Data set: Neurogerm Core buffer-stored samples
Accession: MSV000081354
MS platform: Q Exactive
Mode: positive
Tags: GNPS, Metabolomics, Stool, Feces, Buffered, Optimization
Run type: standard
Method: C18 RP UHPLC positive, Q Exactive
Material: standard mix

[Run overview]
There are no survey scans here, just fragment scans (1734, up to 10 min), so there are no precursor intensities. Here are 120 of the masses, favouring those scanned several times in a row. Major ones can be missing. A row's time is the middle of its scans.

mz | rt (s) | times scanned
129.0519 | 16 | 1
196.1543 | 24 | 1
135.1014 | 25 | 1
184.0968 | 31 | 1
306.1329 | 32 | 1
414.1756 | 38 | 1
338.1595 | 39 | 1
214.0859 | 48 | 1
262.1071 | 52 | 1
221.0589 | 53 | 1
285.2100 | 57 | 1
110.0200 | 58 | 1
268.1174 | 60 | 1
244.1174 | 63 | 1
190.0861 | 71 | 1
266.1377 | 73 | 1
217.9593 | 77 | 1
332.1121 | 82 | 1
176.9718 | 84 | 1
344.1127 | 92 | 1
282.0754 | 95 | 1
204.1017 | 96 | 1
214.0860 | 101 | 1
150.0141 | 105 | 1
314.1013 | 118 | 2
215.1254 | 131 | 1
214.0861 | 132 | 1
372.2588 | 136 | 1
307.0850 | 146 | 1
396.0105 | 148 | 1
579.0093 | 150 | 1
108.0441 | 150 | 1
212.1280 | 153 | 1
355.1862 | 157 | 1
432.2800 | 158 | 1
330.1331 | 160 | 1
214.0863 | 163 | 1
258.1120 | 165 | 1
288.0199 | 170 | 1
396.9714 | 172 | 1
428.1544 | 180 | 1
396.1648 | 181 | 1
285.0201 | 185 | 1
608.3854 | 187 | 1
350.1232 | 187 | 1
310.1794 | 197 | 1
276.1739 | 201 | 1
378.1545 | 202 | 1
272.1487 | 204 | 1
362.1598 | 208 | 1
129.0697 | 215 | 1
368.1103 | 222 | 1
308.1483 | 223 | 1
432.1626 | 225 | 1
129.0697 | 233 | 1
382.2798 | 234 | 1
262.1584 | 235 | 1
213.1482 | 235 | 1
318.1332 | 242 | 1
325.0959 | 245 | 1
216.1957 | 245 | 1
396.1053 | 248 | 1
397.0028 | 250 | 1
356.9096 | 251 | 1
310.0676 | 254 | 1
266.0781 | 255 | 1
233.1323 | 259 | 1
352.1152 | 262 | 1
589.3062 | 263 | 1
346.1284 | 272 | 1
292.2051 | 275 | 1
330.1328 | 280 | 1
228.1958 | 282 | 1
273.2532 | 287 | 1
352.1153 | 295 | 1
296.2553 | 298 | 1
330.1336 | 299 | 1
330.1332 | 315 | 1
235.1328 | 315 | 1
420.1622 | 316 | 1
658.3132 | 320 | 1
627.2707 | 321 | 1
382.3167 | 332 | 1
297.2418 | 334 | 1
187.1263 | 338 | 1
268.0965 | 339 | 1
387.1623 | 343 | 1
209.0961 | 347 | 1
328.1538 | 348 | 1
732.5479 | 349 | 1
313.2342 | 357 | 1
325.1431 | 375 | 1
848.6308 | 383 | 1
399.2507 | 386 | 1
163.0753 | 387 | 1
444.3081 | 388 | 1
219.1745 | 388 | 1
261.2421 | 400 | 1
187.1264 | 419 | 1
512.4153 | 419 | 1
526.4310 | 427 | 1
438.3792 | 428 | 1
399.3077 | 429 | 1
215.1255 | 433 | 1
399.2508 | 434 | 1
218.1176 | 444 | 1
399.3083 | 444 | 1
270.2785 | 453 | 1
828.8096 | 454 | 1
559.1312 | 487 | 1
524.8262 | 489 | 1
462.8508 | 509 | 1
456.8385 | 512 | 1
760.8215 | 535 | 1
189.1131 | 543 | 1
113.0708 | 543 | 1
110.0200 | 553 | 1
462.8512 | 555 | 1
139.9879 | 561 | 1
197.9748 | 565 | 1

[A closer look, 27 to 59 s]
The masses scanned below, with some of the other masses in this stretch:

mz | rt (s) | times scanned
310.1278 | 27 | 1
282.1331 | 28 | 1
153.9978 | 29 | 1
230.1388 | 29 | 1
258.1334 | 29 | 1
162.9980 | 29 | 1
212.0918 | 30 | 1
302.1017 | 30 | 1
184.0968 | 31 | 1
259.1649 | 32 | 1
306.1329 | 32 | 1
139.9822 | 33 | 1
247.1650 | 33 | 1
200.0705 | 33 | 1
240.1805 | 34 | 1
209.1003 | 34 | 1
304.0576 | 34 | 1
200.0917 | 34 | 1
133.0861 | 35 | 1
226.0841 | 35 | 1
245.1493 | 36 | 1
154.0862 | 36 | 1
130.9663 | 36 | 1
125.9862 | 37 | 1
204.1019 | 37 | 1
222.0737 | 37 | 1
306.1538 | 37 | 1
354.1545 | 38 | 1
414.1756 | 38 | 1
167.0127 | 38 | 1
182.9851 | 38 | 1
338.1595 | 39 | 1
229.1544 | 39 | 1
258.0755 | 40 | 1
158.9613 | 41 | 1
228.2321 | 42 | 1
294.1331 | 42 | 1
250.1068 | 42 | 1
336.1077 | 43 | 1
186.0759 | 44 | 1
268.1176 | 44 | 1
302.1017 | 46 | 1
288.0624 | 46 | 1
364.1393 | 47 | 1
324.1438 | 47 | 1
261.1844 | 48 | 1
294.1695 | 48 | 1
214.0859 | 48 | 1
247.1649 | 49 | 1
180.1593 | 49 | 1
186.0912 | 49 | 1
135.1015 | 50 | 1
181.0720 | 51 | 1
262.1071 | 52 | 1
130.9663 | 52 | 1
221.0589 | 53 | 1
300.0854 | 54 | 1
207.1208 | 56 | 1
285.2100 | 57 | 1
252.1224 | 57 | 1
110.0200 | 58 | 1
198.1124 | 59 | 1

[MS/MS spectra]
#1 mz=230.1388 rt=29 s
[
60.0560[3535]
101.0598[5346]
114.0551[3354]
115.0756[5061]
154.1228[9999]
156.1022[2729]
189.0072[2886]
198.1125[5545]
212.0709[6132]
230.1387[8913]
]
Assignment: The ion is C11H20NO4+.
Peaks:
- 230.1387 C11H20NO4+ precursor
- 198.1125 C10H16NO3+ (CH4O lost)
- 156.1022 C8H14NO2+ (C3H6O2 lost)
- 154.1228 C9H16NO+ (C2H4O3 lost)
- 115.0756 C6H11O2+
- 114.0551 C5H8NO2+
- 101.0598 C5H9O2+

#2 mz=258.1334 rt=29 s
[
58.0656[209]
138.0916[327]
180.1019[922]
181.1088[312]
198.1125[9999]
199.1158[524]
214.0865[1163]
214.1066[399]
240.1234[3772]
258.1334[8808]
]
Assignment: C12H20NO5+; most likely C12H19NO5 as [M+H]+. No structure assigned.
Peaks:
- 258.1334 C12H20NO5+ precursor
- 240.1234 C12H18NO4+ (H2O lost)
- 198.1125 C10H16NO3+ (C2H4O2 lost)
- 180.1019 C10H14NO2+ (C2H6O3 lost)

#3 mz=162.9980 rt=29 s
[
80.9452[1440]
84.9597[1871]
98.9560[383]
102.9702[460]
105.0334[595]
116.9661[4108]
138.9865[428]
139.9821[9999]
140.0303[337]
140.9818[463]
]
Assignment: Likely inorganic or metal-containing ion.

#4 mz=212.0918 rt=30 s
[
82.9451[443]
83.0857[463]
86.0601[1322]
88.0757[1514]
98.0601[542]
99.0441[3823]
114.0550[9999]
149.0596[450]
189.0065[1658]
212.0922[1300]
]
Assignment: The ion is C10H14NO4+.
Peaks:
- 212.0922 C10H14NO4+ precursor
- 149.0596 C9H9O2+ (CH5NO2 lost)
- 114.0550 C5H8NO2+ (C5H6O2 lost)
- 99.0441 C5H7O2+
- 98.0601 C5H8NO+
- 88.0757 C4H10NO+
- 86.0601 C4H8NO+
- 83.0857 C6H11+

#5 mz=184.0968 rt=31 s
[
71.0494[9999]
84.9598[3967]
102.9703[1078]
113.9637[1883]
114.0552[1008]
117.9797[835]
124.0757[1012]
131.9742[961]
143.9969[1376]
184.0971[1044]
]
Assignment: Ion formula probably C9H14NO3+. A better scan would help confirm this.
Peaks:
- 184.0971 C9H14NO3+ precursor
- 124.0757 C7H10NO+ (C2H4O2 lost)
- 114.0552 C5H8NO2+ (C4H6O lost)
- 71.0494 C4H7O+

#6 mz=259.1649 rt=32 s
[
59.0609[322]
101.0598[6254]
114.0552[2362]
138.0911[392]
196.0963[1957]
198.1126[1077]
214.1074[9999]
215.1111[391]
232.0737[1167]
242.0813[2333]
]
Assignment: The ion is C12H23N2O4+.
Peaks:
- 214.1074 C10H16NO4+ (C2H7N lost)
- 198.1126 C10H16NO3+ (C2H7NO lost)
- 196.0963 C10H14NO3+
- 114.0552 C5H8NO2+
- 101.0598 C5H9O2+

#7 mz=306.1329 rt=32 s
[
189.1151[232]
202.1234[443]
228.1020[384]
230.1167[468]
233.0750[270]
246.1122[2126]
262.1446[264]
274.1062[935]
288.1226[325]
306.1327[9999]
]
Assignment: C16H20NO5+; most likely C16H19NO5 as [M+H]+. No structure assigned.
Peaks:
- 306.1327 C16H20NO5+ precursor
- 288.1226 C16H18NO4+ (H2O lost)
- 274.1062 C15H16NO4+ (CH4O lost)
- 262.1446 C15H20NO3+ (CO2 lost)
- 246.1122 C14H16NO3+ (C2H4O2 lost)
- 230.1167 C14H16NO2+ (C2H4O3 lost)
- 228.1020 C14H14NO2+ (C2H6O3 lost)
- 202.1234 C13H16NO+
- 189.1151 C12H15NO+•

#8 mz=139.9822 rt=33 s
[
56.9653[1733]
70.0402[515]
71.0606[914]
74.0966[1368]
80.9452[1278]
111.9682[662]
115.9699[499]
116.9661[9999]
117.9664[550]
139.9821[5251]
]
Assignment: Likely inorganic or metal-containing ion. A better scan would help confirm this.

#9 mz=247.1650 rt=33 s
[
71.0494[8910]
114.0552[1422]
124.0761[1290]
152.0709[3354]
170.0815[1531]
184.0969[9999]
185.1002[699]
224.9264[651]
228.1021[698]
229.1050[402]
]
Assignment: C11H23N2O4+; most likely C11H19NO4 as [M+NH4]+. No structure assigned.
Peaks:
- 184.0969 C9H14NO3+
- 170.0815 C8H12NO3+
- 152.0709 C8H10NO2+
- 124.0761 C7H10NO+
- 114.0552 C5H8NO2+
- 71.0494 C4H7O+

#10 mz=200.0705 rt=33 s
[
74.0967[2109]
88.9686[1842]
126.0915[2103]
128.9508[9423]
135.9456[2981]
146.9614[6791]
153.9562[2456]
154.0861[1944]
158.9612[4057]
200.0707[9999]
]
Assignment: Probably not a sample metabolite as such: iron adduct ion, FeC6H16N4+.

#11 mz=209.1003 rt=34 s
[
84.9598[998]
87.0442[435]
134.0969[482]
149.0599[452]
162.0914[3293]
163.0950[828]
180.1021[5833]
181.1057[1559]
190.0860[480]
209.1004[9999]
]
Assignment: Ion formula probably C8H17O6+. A better scan would help confirm this.

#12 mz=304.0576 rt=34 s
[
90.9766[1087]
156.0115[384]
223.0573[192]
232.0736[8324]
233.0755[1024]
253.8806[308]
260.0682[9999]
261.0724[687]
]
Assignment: Ion formula probably C16H11NNaO4+.
Possible structures for C16H11NO4 [M+Na]+ (probability):
- O=C(O)C(=O)N1c2ccccc2CC(=O)c2ccccc21 (in silico), p=6%
- O=C(O)C(=O)N1c2ccccc2C2OC2c2ccccc21 (in silico), p=4%
- something else, p=90%
Peaks:
- 260.0682 C15H11NNaO2+ (CO2 lost)
- 232.0736 C14H11NNaO+ (C2O3 lost)

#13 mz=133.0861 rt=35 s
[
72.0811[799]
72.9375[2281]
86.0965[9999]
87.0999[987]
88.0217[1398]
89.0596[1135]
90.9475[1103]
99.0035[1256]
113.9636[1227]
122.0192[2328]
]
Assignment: Low-mass fragments fit 89.0596 C4H9O2+, 72.0811 C4H10N+. Formula: undetermined. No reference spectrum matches.

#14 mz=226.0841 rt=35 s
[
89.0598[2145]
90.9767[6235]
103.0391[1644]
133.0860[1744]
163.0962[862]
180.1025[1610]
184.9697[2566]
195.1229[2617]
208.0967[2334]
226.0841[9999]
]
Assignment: Ion formula probably C12H13NNaO2+. Another ion of the same compound would help confirm this.

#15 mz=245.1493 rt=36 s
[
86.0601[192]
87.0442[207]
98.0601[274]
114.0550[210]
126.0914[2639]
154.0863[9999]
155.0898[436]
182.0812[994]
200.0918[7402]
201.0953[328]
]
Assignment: The ion is C11H21N2O4+.
Peaks:
- 200.0918 C9H14NO4+ (C2H7N lost)
- 182.0812 C9H12NO3+
- 154.0863 C8H12NO2+ (C3H9NO2 lost)
- 126.0914 C7H12NO+

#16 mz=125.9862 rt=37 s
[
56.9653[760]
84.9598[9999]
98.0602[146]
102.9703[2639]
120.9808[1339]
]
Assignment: Probably not a sample metabolite as such: calcium adduct ion, CaC3H4NO2+.

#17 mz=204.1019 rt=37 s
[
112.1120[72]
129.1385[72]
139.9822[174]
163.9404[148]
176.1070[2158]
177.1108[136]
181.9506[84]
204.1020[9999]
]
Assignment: Ion formula probably C12H14NO2+.
Peaks:
- 204.1020 C12H14NO2+ precursor
- 176.1070 C11H14NO+ (CO lost)

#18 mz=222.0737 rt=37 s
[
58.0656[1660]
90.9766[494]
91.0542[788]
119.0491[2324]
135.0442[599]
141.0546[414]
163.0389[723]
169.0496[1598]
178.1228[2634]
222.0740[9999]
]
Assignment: Ion formula probably C9H13NNaO4+. Another ion of the same compound would help confirm this.
Peaks:
- 222.0740 C9H13NNaO4+ precursor
- 169.0496 C8H9O4+ (CH4NNa lost)
- 163.0389 C9H7O3+
- 141.0546 C7H9O3+ (C2H4NNaO lost)
- 135.0442 C8H7O2+
- 119.0491 C8H7O+
- 91.0542 C7H7+
- 58.0656 C3H8N+

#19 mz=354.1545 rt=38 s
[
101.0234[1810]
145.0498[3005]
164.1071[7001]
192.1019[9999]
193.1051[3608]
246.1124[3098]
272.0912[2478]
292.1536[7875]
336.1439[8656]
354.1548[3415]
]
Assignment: C17H24NO7+; most likely C17H23NO7 as [M+H]+. No structure assigned.
Peaks:
- 354.1548 C17H24NO7+ precursor
- 336.1439 C17H22NO6+ (H2O lost)
- 292.1536 C16H22NO4+ (CH2O3 lost)
- 272.0912 C15H14NO4+
- 246.1124 C14H16NO3+
- 192.1019 C11H14NO2+
- 164.1071 C10H14NO+
- 145.0498 C6H9O4+
- 101.0234 C4H5O3+

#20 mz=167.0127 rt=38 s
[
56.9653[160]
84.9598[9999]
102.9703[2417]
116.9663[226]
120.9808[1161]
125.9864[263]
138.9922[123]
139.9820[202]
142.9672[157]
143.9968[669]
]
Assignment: Likely inorganic or metal-containing ion.

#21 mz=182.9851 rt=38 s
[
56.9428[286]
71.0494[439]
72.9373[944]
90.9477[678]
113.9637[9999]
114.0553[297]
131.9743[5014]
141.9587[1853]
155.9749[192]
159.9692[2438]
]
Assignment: Likely inorganic or metal-containing ion.

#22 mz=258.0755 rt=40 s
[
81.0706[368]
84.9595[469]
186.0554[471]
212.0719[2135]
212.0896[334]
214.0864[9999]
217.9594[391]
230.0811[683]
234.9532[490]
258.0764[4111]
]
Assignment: Ion formula probably C14H12NO4+.
Peaks:
- 258.0764 C14H12NO4+ precursor
- 230.0811 C13H12NO3+ (CO lost)
- 214.0864 C13H12NO2+ (CO2 lost)
- 212.0719 C13H10NO2+ (CH2O2 lost)
- 186.0554 C11H8NO2+ (C3H4O2 lost)

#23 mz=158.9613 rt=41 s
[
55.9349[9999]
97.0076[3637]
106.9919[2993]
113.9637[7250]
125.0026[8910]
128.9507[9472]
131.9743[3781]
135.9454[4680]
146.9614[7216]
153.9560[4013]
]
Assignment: Likely salt cluster ion.

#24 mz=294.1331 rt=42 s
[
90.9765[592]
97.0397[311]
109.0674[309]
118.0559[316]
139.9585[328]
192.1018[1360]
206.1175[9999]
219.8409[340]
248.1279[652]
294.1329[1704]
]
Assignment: C15H20NO5+; most likely C15H19NO5 as [M+H]+. No structure assigned.
Possible structures for C15H19NO5 [M+H]+ (probability):
- 2-[(2-acetyloxy-2-phenylacetyl)amino]-3-methylbutanoic acid, CC(=O)OC(C(=O)NC(C(=O)O)C(C)C)c1ccccc1, p=26%
- something else, p=74%
Peaks:
- 294.1329 C15H20NO5+ precursor
- 248.1279 C14H18NO3+ (CH2O2 lost)
- 206.1175 C12H16NO2+ (C3H4O3 lost)
- 192.1018 C11H14NO2+

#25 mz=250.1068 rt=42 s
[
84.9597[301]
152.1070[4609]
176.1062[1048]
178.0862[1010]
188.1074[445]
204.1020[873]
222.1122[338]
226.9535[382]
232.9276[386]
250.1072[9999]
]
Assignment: The ion is C13H16NO4+.
Peaks:
- 250.1072 C13H16NO4+ precursor
- 222.1122 C12H16NO3+ (CO lost)
- 204.1020 C12H14NO2+ (CH2O2 lost)
- 188.1074 C12H14NO+ (CH2O3 lost)
- 178.0862 C10H12NO2+ (C3H4O2 lost)
- 176.1062 C11H14NO+ (C2H2O3 lost)
- 152.1070 C9H14NO+ (C4H2O3 lost)

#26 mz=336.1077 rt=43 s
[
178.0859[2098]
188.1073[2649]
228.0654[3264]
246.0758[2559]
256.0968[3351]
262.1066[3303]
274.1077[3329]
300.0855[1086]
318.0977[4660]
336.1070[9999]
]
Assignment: C16H18NO7+; most likely C16H17NO7 as [M+H]+. No structure assigned.
Peaks:
- 336.1070 C16H18NO7+ precursor
- 318.0977 C16H16NO6+ (H2O lost)
- 300.0855 C16H14NO5+ (2 H2O lost)
- 274.1077 C15H16NO4+ (CH2O3 lost)
- 262.1066 C14H16NO4+ (C2H2O3 lost)
- 256.0968 C15H14NO3+ (CH4O4 lost)
- 246.0758 C13H12NO4+ (C3H6O3 lost)
- 228.0654 C13H10NO3+
- 188.1073 C12H14NO+
- 178.0859 C10H12NO2+

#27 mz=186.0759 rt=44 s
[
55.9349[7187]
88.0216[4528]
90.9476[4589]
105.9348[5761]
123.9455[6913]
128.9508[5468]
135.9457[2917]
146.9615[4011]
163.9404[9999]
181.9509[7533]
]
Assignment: Likely inorganic or metal-containing ion.

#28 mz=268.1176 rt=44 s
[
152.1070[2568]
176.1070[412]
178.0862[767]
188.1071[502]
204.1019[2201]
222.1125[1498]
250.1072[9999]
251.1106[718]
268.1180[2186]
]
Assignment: C13H18NO5+; most likely C13H17NO5 as [M+H]+. No structure assigned.
Peaks:
- 268.1180 C13H18NO5+ precursor
- 250.1072 C13H16NO4+ (H2O lost)
- 222.1125 C12H16NO3+ (CH2O2 lost)
- 204.1019 C12H14NO2+ (CH2O2 + H2O lost)
- 188.1071 C12H14NO+ (CH4O4 lost)
- 178.0862 C10H12NO2+ (C3H6O3 lost)
- 176.1070 C11H14NO+ (C2H4O4 lost)
- 152.1070 C9H14NO+

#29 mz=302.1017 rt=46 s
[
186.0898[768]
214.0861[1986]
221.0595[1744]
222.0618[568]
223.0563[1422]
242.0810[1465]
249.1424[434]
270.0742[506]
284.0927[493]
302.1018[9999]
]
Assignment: Ion formula probably C16H16NO5+.
Peaks:
- 302.1018 C16H16NO5+ precursor
- 284.0927 C16H14NO4+ (H2O lost)
- 242.0810 C14H12NO3+ (C2H4O2 lost)
- 221.0595 C15H9O2+
- 214.0861 C13H12NO2+ (C3H4O3 lost)

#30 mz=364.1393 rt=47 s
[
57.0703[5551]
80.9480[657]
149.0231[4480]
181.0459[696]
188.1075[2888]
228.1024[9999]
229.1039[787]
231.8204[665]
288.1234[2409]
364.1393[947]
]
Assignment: Neutral losses: C6H8O6 to 188.1075. Ranked ion formulas (unconfirmed): C18H22NO7+ 0.68. Assuming C18H22NO7+: assigned ions: 288.1234 C16H18NO4+, 228.1024 C14H14NO2+, 188.1075 C12H14NO+, 149.0231 C8H5O3+, 57.0703 C4H9+. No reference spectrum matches.

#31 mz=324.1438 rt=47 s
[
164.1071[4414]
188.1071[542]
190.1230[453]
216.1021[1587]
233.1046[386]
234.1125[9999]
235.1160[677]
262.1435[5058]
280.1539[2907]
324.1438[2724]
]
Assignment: Ion formula probably C16H22NO6+.
Peaks:
- 324.1438 C16H22NO6+ precursor
- 280.1539 C15H22NO4+ (CO2 lost)
- 262.1435 C15H20NO3+ (CH2O3 lost)
- 234.1125 C13H16NO3+ (C3H6O3 lost)
- 216.1021 C13H14NO2+
- 190.1230 C12H16NO+
- 188.1071 C12H14NO+
- 164.1071 C10H14NO+

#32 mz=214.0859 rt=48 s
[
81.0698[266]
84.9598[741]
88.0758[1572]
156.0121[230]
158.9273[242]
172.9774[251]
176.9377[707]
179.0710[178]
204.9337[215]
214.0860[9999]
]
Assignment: Low-mass fragments fit 88.0758 C4H10NO+, 81.0698 C6H9+. Formula: undetermined. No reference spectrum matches.

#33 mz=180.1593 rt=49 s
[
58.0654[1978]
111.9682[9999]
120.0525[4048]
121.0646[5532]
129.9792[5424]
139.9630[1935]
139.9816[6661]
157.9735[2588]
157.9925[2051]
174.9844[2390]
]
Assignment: Formula: undetermined. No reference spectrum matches.

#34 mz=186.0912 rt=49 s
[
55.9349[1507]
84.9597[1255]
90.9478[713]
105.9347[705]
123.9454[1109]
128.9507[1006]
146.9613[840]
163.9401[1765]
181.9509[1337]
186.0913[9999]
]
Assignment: Formula: undetermined. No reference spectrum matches.

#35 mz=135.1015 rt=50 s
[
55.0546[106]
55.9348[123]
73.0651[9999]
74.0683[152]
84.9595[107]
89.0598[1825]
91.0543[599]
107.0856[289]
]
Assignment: Tentatively 2-(2-Ethoxyethoxy)ethanol, CCOCCOCCO or a related isomer (C6H14O3, [M+H]+).
Possible structures for C6H14O3 [M+H]+ (probability):
- 2-(2-Ethoxyethoxy)ethanol, CCOCCOCCO, p=47%
- something else, p=53%
Peaks:
- 89.0598 C4H9O2+ (C2H6O lost)
- 73.0651 C4H9O+ (C2H6O2 lost)

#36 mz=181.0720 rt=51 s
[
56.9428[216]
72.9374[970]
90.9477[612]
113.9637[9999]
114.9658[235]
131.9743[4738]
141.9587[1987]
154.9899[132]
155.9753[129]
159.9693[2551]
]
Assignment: Ion formula probably C7H9N4O2+. This spectrum alone may not be enough to confirm it. Some main peaks are unassigned, so the spectrum may be mixed.

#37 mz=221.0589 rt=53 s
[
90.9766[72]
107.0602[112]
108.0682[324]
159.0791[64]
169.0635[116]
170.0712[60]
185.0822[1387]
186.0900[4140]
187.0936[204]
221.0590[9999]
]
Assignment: C10H10ClN4+; most likely C10H9ClN4 as [M+H]+. No structure assigned.
Possible structures for C10H9ClN4 [M+H]+ (probability):
- 4-N-(6-chloropyridazin-3-yl)benzene-1,4-diamine, Nc1ccc(Nc2ccc(Cl)nn2)cc1, p=18%
- 4-N-(5-chloropyrimidin-2-yl)benzene-1,4-diamine, Nc1ccc(Nc2ncc(Cl)cn2)cc1, p=4%
- Nc1ccc(Nc2nccc(Cl)n2)cc1 (in silico), p=3%
- something else, p=75%
Peaks:
- 221.0590 C10H10ClN4+ precursor
- 186.0900 C10H10N4+•
- 185.0822 C10H9N4+ (HCl lost)

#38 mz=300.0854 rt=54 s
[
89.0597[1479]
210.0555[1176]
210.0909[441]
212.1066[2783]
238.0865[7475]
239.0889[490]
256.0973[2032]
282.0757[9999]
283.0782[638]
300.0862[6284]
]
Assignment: C16H14NO5+; most likely C16H13NO5 as [M+H]+. No structure assigned.
Peaks:
- 300.0862 C16H14NO5+ precursor
- 282.0757 C16H12NO4+ (H2O lost)
- 256.0973 C15H14NO3+ (CO2 lost)
- 238.0865 C15H12NO2+ (CH2O3 lost)
- 212.1066 C14H14NO+ (C2O4 lost)
- 210.0909 C14H12NO+ (C2H2O4 lost)
- 210.0555 C13H8NO2+ (C3H6O3 lost)

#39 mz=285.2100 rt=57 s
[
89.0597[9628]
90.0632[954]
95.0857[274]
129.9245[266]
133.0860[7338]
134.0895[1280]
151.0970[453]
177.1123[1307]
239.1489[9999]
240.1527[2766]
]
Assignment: C12H30NO6+; most likely C12H26O6 as [M+NH4]+. No structure assigned. Likely class: Organooxygen compounds. The selected precursor is its M+1 isotope peak.

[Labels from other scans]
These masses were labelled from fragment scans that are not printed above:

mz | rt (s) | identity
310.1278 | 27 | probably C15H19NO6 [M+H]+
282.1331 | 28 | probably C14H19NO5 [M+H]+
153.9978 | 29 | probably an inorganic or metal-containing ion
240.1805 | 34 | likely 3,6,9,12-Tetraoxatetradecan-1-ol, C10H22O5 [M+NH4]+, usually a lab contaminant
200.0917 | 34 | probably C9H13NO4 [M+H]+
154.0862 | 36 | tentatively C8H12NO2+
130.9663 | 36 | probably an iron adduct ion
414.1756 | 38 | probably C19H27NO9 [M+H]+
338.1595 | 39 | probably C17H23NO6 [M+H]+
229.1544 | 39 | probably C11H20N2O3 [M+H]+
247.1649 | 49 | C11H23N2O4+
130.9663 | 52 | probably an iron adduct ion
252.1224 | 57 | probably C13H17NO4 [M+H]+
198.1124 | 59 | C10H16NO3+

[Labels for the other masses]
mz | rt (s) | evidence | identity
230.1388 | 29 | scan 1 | C11H20NO4+
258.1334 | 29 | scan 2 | probably C12H19NO5 [M+H]+
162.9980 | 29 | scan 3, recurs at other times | probably an inorganic or metal-containing ion (perhaps background, or a peak's tail)
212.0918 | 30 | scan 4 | C10H14NO4+
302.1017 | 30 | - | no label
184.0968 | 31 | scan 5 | tentatively C9H14NO3+
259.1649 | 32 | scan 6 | C12H23N2O4+
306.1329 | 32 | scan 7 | probably C16H19NO5 [M+H]+
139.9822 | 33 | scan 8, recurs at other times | probably an inorganic or metal-containing ion (perhaps background, or a peak's tail)
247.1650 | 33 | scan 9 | probably C11H19NO4 [M+NH4]+
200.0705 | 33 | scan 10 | probably an iron adduct ion
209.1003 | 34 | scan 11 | tentatively C8H17O6+
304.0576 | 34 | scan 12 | tentatively C16H11NNaO4+
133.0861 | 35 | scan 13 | no label
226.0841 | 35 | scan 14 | tentatively C12H13NNaO2+
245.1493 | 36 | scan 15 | C11H21N2O4+
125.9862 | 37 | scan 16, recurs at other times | probably a calcium adduct ion (perhaps background, or a peak's tail)
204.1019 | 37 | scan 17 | tentatively C12H14NO2+
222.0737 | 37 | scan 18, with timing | probably [M+Na]+ of the molecule that gives 200.0917 (C9H13NO4)
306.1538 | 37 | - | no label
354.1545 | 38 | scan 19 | probably C17H23NO7 [M+H]+
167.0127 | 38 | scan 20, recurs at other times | probably an inorganic or metal-containing ion (perhaps background, or a peak's tail)
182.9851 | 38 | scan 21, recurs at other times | probably an inorganic or metal-containing ion (perhaps background, or a peak's tail)
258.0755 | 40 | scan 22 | tentatively C14H12NO4+
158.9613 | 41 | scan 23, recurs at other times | probably a salt cluster ion (perhaps background, or a peak's tail)
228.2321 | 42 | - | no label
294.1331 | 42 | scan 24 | probably C15H19NO5 [M+H]+
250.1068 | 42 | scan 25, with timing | probably [M+H-H2O]+ of the molecule that gives 268.1176 (C13H17NO5)
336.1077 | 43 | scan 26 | probably C16H17NO7 [M+H]+
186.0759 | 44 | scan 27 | probably an inorganic or metal-containing ion
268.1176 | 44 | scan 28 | probably C13H17NO5 [M+H]+
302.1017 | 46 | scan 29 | tentatively C16H16NO5+
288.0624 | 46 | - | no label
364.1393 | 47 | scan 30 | no label
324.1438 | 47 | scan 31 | tentatively C16H22NO6+
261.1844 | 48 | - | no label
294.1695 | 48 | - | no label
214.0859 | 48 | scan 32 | no label
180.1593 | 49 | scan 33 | no label
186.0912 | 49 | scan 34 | no label
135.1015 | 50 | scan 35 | tentatively 2-(2-Ethoxyethoxy)ethanol or an isomer, C6H14O3 [M+H]+, usually a lab contaminant
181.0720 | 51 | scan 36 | tentatively C7H9N4O2+ (the spectrum may be mixed)
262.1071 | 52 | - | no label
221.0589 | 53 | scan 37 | probably C10H9ClN4 [M+H]+
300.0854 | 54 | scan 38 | probably C16H13NO5 [M+H]+
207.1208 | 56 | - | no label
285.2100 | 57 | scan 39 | perhaps an isotope peak of C12H30NO6+
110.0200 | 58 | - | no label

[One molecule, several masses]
- At 34 s, 2 masses probably come from one molecule, C9H13NO4: 200.0917 [M+H]+ and 222.0737 [M+Na]+.
- At 44 s, 2 masses probably come from one molecule, C13H17NO5: 268.1176 [M+H]+ and 250.1068 [M+H-H2O]+.